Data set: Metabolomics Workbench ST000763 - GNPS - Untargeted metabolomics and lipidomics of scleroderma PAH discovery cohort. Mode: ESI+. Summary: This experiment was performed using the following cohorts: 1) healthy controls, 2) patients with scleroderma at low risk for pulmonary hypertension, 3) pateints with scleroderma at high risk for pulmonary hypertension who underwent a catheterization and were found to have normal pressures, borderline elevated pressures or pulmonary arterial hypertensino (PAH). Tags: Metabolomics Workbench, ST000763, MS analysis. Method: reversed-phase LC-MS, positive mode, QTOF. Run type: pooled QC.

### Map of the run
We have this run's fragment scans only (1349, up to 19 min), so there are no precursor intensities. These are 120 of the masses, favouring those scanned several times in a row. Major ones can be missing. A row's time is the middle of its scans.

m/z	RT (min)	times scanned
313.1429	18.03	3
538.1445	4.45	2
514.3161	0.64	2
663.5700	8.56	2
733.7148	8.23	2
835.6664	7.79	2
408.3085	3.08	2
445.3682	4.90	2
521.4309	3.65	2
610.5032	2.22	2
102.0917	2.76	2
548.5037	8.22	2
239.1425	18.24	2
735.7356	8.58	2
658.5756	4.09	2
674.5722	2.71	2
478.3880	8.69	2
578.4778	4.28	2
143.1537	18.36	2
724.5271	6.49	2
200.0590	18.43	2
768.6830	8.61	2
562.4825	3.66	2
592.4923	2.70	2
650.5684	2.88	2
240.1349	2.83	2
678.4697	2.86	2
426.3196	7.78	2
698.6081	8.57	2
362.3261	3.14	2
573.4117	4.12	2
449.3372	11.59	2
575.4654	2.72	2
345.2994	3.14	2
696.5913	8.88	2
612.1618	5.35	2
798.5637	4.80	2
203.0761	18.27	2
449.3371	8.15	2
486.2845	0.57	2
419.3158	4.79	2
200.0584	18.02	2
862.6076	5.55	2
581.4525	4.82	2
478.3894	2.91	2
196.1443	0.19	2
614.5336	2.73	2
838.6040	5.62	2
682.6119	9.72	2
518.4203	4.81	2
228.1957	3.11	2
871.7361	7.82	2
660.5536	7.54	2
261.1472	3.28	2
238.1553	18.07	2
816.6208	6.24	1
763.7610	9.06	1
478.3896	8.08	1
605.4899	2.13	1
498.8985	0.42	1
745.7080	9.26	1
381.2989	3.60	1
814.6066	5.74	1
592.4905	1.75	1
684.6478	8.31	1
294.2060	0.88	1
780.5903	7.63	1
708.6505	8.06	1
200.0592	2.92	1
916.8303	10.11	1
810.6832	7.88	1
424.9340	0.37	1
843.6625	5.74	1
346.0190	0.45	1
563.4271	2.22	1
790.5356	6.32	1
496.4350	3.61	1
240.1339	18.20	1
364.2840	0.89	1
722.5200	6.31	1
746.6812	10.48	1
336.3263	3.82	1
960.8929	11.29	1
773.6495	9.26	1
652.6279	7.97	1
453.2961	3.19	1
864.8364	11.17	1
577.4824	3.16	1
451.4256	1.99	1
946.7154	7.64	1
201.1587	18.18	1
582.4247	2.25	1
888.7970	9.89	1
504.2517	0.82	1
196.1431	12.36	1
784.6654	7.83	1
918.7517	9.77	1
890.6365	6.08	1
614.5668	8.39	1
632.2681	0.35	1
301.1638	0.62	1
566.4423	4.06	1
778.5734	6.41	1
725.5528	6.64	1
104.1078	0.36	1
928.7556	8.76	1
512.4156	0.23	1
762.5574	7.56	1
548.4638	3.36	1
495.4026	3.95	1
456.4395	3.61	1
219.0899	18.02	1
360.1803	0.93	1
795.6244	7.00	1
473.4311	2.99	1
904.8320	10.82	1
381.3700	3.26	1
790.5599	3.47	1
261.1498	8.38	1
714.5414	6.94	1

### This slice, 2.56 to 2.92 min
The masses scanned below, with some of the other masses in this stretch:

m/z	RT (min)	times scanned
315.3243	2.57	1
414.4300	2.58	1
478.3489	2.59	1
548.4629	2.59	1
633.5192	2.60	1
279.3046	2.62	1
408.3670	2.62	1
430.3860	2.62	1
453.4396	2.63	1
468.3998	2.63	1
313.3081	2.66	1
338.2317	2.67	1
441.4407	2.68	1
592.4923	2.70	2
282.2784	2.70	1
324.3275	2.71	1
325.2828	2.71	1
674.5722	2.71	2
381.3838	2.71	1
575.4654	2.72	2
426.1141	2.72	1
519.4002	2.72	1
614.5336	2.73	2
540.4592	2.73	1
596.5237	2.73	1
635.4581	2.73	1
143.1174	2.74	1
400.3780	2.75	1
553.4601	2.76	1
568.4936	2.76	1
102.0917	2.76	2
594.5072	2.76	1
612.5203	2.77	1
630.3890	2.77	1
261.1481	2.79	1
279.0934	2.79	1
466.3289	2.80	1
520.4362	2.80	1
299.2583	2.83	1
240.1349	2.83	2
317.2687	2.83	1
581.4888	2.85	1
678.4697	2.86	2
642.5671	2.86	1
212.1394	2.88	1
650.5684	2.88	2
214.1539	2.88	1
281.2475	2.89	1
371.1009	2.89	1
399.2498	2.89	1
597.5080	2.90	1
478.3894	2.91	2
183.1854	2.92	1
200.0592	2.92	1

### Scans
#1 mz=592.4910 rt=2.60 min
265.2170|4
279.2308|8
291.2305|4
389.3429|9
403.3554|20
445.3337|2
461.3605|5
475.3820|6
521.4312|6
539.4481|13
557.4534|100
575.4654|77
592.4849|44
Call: C36H66NO5+; most likely C36H62O5 as [M+NH4]+. No structure assigned. Estimated probability 0.93.
Assigned peaks:
  279.2308 = C18H31O2+
  389.3429 = C26H45O2+
  403.3554 = C27H47O2+ (C9H19NO3 lost)
  539.4481 = C36H59O3+ (2 H2O + NH3 lost)
  575.4654 = C36H63O5+ (NH3 lost)

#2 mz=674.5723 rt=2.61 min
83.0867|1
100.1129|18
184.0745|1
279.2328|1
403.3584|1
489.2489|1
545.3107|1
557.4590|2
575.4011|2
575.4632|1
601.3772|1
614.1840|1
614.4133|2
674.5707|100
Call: Tentative composition C42H76NO5+. A better scan would help confirm this. Estimated probability 0.75.
Assigned peaks:
  100.1129 = C6H14N+
  279.2328 = C18H31O2+
  557.4590 = C36H61O4+ (C6H15NO lost)
  674.5707 = C42H76NO5+ (precursor)

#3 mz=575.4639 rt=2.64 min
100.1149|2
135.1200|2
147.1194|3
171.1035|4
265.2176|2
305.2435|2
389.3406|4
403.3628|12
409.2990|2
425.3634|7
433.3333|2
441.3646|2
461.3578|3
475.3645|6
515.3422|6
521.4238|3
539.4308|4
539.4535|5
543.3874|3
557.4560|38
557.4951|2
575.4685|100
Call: Comes out with scan 1, and together they fit one molecule, C36H62O5, as [M+NH4]+ there and [M+H]+ here. That would make the ion C36H63O5+.
Assigned peaks:
  265.2176 = C17H29O2+
  389.3406 = C26H45O2+ (C10H18O3 lost)
  425.3634 = C26H49O4+ (C10H14O lost)
  433.3333 = C27H45O4+ (C9H18O lost)
  521.4238 = C32H57O5+ (C4H6 lost)
  557.4560 = C36H61O4+ (H2O lost)
  575.4685 = C36H63O5+ (precursor)

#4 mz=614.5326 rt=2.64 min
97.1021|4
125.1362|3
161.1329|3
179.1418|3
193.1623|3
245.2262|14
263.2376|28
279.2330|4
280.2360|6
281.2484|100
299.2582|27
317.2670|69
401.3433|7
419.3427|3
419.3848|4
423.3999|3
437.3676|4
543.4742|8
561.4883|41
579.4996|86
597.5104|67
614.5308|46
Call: C36H72NO6+; most likely C36H68O6 as [M+NH4]+. No structure assigned. Estimated probability 0.89.
Assigned peaks:
  245.2262 = C18H29+
  263.2376 = C18H31O+
  279.2330 = C18H31O2+
  281.2484 = C18H33O2+
  299.2582 = C18H35O3+
  561.4883 = C36H65O4+ (2 H2O + NH3 lost)
  579.4996 = C36H67O5+ (H2O + NH3 lost)
  597.5104 = C36H69O6+ (NH3 lost)
  614.5308 = C36H72NO6+ (precursor)

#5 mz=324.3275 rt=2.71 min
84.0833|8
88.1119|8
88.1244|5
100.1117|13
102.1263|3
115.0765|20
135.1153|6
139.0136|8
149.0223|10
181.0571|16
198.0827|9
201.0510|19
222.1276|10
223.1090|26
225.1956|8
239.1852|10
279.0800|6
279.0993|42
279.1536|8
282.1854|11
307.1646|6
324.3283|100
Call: Small ions: 100.1117 C6H14N+, 88.1119 C5H14N+.

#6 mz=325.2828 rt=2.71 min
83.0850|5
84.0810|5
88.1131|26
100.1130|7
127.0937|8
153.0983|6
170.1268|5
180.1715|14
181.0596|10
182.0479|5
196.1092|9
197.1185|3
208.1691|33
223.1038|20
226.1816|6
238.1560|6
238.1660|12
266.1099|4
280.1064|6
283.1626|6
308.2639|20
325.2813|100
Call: Small ions: 100.1130 C6H14N+, 88.1131 C5H14N+, 84.0810 C5H10N+, 83.0850 C6H11+.

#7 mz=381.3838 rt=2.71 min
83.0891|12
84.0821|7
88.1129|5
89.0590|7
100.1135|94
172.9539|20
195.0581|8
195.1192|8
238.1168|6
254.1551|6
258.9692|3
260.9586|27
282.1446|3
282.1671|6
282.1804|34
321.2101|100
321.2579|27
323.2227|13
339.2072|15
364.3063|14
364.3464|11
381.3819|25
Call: Small ions: 89.0590 C4H9O2+, 88.1129 C5H14N+.

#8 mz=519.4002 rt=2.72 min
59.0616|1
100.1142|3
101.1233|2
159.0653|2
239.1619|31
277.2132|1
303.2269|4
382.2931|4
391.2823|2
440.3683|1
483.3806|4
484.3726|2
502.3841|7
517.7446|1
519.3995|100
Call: Losses from the precursor: 2 H2O to 483.3806. Tentative formulas, best first: C27H55N2O7+ 0.15.

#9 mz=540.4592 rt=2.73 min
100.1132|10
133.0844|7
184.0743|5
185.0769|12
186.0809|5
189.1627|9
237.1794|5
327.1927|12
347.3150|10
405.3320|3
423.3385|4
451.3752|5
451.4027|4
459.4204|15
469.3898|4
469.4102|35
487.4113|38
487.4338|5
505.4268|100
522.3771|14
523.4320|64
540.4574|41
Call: Tentative composition C32H62NO5+. A better scan would help confirm this.

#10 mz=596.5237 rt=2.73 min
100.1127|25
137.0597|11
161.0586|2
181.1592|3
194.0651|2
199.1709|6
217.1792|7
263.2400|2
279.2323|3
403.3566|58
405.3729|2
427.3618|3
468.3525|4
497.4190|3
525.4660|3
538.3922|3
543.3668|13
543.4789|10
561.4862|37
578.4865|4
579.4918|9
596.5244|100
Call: Losses from the precursor: H2O + NH3 to 561.4862. Tentative formulas, best first: C36H70NO5+ 0.60. Assuming C36H70NO5+: fragments: 561.4862 C36H65O4+, 543.4789 C36H63O3+, 525.4660 C36H61O2+, 497.4190 C30H57O5+, 279.2323 C18H31O2+, 217.1792 C12H25O3+, 181.1592 C12H21O+, 137.0597 C8H9O2+.

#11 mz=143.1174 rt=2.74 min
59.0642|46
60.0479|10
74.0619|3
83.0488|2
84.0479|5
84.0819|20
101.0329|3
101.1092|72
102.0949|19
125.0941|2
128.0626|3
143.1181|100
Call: Tentative composition C7H15N2O+. This ion alone may not settle the call.

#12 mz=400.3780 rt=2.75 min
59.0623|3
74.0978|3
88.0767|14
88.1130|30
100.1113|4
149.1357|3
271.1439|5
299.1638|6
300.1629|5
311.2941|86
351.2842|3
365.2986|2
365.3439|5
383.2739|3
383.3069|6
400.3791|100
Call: Tentative composition C24H50NO3+. A better scan would help confirm this. Estimated probability 0.73.
Assigned peaks:
  88.0767 = C4H10NO+
  88.1130 = C5H14N+
  100.1113 = C6H14N+
  311.2941 = C20H39O2+ (C4H11NO lost)
  365.3439 = C24H45O2+ (H2O + NH3 lost)
  400.3791 = C24H50NO3+ (precursor)
Candidates for C24H50NO3 [M]+, with the chance of each:
  2-hydroxyethyl-dimethyl-(2-octadecanoyloxyethyl)azanium, CCCCCCCCCCCCCCCCCC(=O)OCC[N+](C)(C)CCO 18%
  not listed 82%

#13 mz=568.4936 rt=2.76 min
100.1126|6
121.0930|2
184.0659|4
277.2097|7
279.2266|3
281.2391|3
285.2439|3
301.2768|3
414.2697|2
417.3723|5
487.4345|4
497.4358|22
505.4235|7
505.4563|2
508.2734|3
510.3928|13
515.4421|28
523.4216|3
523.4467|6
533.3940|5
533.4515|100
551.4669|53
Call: Composition C34H66NO5+; not identified further. A better scan would help confirm this.

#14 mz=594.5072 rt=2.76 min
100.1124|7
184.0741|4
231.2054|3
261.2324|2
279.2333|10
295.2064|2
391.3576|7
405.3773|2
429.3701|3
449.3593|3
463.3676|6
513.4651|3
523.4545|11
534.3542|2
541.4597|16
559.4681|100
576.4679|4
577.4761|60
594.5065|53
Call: Tentative composition C36H68NO5+. This ion alone may not settle the call.

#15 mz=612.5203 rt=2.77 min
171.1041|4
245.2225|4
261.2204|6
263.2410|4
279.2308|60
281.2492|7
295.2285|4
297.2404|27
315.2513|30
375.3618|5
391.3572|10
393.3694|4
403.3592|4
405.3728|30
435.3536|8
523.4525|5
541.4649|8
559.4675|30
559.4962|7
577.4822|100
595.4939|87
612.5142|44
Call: C36H70NO6+; most likely C36H66O6 as [M+NH4]+. No structure assigned. Estimated probability 0.84.
Assigned peaks:
  261.2204 = C18H29O+
  279.2308 = C18H31O2+
  281.2492 = C18H33O2+
  375.3618 = C26H47O+
  391.3572 = C26H47O2+
  405.3728 = C27H49O2+
  523.4525 = C36H59O2+
  541.4649 = C36H61O3+
  559.4962 = C33H67O6+ (C3H3N lost)
  577.4822 = C36H65O5+ (H2O + NH3 lost)
  595.4939 = C36H67O6+ (NH3 lost)
  612.5142 = C36H70NO6+ (precursor)

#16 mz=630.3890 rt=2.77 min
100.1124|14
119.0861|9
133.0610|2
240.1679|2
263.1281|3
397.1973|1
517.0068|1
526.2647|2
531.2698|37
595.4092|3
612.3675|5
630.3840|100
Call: Small ions: 119.0861 C9H11+, 100.1124 C6H14N+.

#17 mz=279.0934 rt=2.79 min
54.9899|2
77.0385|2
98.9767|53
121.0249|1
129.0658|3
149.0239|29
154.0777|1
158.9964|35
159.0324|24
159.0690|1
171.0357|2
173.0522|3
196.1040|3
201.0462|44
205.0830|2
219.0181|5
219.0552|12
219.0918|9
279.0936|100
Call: Composition C18H16OP+; not identified further. Some main peaks are unassigned, so the spectrum may be mixed.

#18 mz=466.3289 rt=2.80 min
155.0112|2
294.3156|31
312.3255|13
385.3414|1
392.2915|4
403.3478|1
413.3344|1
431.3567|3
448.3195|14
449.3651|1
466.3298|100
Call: C23H49NO6P+; most likely C23H48NO6P as [M+H]+. No structure assigned. Estimated probability 0.97. Class: Glycerophospholipids.
Assigned peaks:
  155.0112 = C3H8O5P+
  294.3156 = C20H40N+ (C3H9O6P lost)
  312.3255 = C20H42NO+ (C3H7O5P lost)
  392.2915 = C20H43NO4P+ (C3H6O2 lost)
  448.3195 = C23H47NO5P+ (H2O lost)
  466.3298 = C23H49NO6P+ (precursor)

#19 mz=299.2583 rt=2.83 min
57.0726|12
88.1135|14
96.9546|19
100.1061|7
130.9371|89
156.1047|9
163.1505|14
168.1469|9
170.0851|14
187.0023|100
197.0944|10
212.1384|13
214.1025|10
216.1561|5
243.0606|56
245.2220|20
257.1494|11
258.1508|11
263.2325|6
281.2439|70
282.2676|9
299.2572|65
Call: Tentative composition C18H35O3+. A better scan would help confirm this. Some main peaks are unassigned, so the spectrum may be mixed.

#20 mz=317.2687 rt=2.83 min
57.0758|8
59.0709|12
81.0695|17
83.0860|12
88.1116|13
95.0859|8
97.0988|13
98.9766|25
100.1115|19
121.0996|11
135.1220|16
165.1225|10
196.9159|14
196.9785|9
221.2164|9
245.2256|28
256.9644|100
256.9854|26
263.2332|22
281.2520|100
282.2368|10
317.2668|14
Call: Tentative composition C18H37O4+.

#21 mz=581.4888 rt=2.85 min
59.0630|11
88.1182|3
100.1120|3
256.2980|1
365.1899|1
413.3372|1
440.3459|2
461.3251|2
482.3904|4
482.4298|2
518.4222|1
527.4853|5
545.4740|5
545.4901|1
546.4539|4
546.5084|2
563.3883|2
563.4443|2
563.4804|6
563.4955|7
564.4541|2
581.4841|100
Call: Losses from the precursor: H2O to 563.4804, H2O + NH3 to 546.4539. Small ions: 100.1120 C6H14N+.

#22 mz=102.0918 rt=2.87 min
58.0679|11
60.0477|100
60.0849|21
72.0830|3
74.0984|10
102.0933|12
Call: Tentative composition C5H12NO+.

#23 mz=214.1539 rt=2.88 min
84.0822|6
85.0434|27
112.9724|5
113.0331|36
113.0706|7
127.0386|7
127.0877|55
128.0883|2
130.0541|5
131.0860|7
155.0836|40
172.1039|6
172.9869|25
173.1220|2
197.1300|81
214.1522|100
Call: Small ions: 113.0706 C5H9N2O+.

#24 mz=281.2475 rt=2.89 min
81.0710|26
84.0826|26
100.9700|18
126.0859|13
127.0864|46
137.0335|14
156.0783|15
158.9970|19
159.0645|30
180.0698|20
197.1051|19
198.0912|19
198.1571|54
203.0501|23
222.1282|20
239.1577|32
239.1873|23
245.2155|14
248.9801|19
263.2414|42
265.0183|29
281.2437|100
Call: No annotation.

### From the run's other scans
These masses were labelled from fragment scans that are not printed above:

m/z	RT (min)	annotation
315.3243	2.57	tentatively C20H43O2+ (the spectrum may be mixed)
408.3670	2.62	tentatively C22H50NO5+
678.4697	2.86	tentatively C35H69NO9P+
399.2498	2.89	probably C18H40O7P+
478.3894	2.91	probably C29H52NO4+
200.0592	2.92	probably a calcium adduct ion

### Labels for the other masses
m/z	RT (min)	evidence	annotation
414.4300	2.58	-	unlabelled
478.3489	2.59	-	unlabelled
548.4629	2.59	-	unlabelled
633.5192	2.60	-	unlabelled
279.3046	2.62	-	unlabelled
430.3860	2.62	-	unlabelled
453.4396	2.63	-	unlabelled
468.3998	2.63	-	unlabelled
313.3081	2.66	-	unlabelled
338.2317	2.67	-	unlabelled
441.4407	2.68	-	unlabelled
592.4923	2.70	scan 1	probably C36H62O5 [M+NH4]+
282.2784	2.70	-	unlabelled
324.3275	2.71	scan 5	unlabelled
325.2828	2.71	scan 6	unlabelled
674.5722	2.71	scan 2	tentatively C42H76NO5+
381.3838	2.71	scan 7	unlabelled
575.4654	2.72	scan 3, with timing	probably [M+H]+ of the molecule that gives 592.4923 (C36H62O5)
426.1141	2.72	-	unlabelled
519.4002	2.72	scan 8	unlabelled
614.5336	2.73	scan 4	probably C36H68O6 [M+NH4]+
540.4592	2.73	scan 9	tentatively C32H62NO5+
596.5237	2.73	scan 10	unlabelled
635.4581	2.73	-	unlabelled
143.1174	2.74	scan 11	tentatively C7H15N2O+
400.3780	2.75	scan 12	tentatively C24H50NO3+
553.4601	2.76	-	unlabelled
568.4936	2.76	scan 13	probably C34H66NO5+
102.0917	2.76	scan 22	tentatively C5H12NO+
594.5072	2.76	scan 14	tentatively C36H68NO5+
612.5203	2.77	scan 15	probably C36H66O6 [M+NH4]+
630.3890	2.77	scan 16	unlabelled
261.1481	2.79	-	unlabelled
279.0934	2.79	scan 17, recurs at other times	probably C18H16OP+ (the spectrum may be mixed) (perhaps background, or a peak's tail)
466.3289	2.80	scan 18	probably C23H48NO6P [M+H]+
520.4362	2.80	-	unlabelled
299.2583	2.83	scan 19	tentatively C18H35O3+ (the spectrum may be mixed)
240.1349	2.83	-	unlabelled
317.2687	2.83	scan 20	tentatively C18H37O4+
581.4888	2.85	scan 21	unlabelled
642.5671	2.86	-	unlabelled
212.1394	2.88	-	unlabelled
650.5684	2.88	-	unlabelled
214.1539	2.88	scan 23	unlabelled
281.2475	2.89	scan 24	unlabelled
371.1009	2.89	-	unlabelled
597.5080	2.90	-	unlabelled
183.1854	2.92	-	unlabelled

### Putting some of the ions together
- At 2.70 min, 2 masses probably come from one molecule, C36H62O5: 592.4923 [M+NH4]+ and 575.4654 [M+H]+.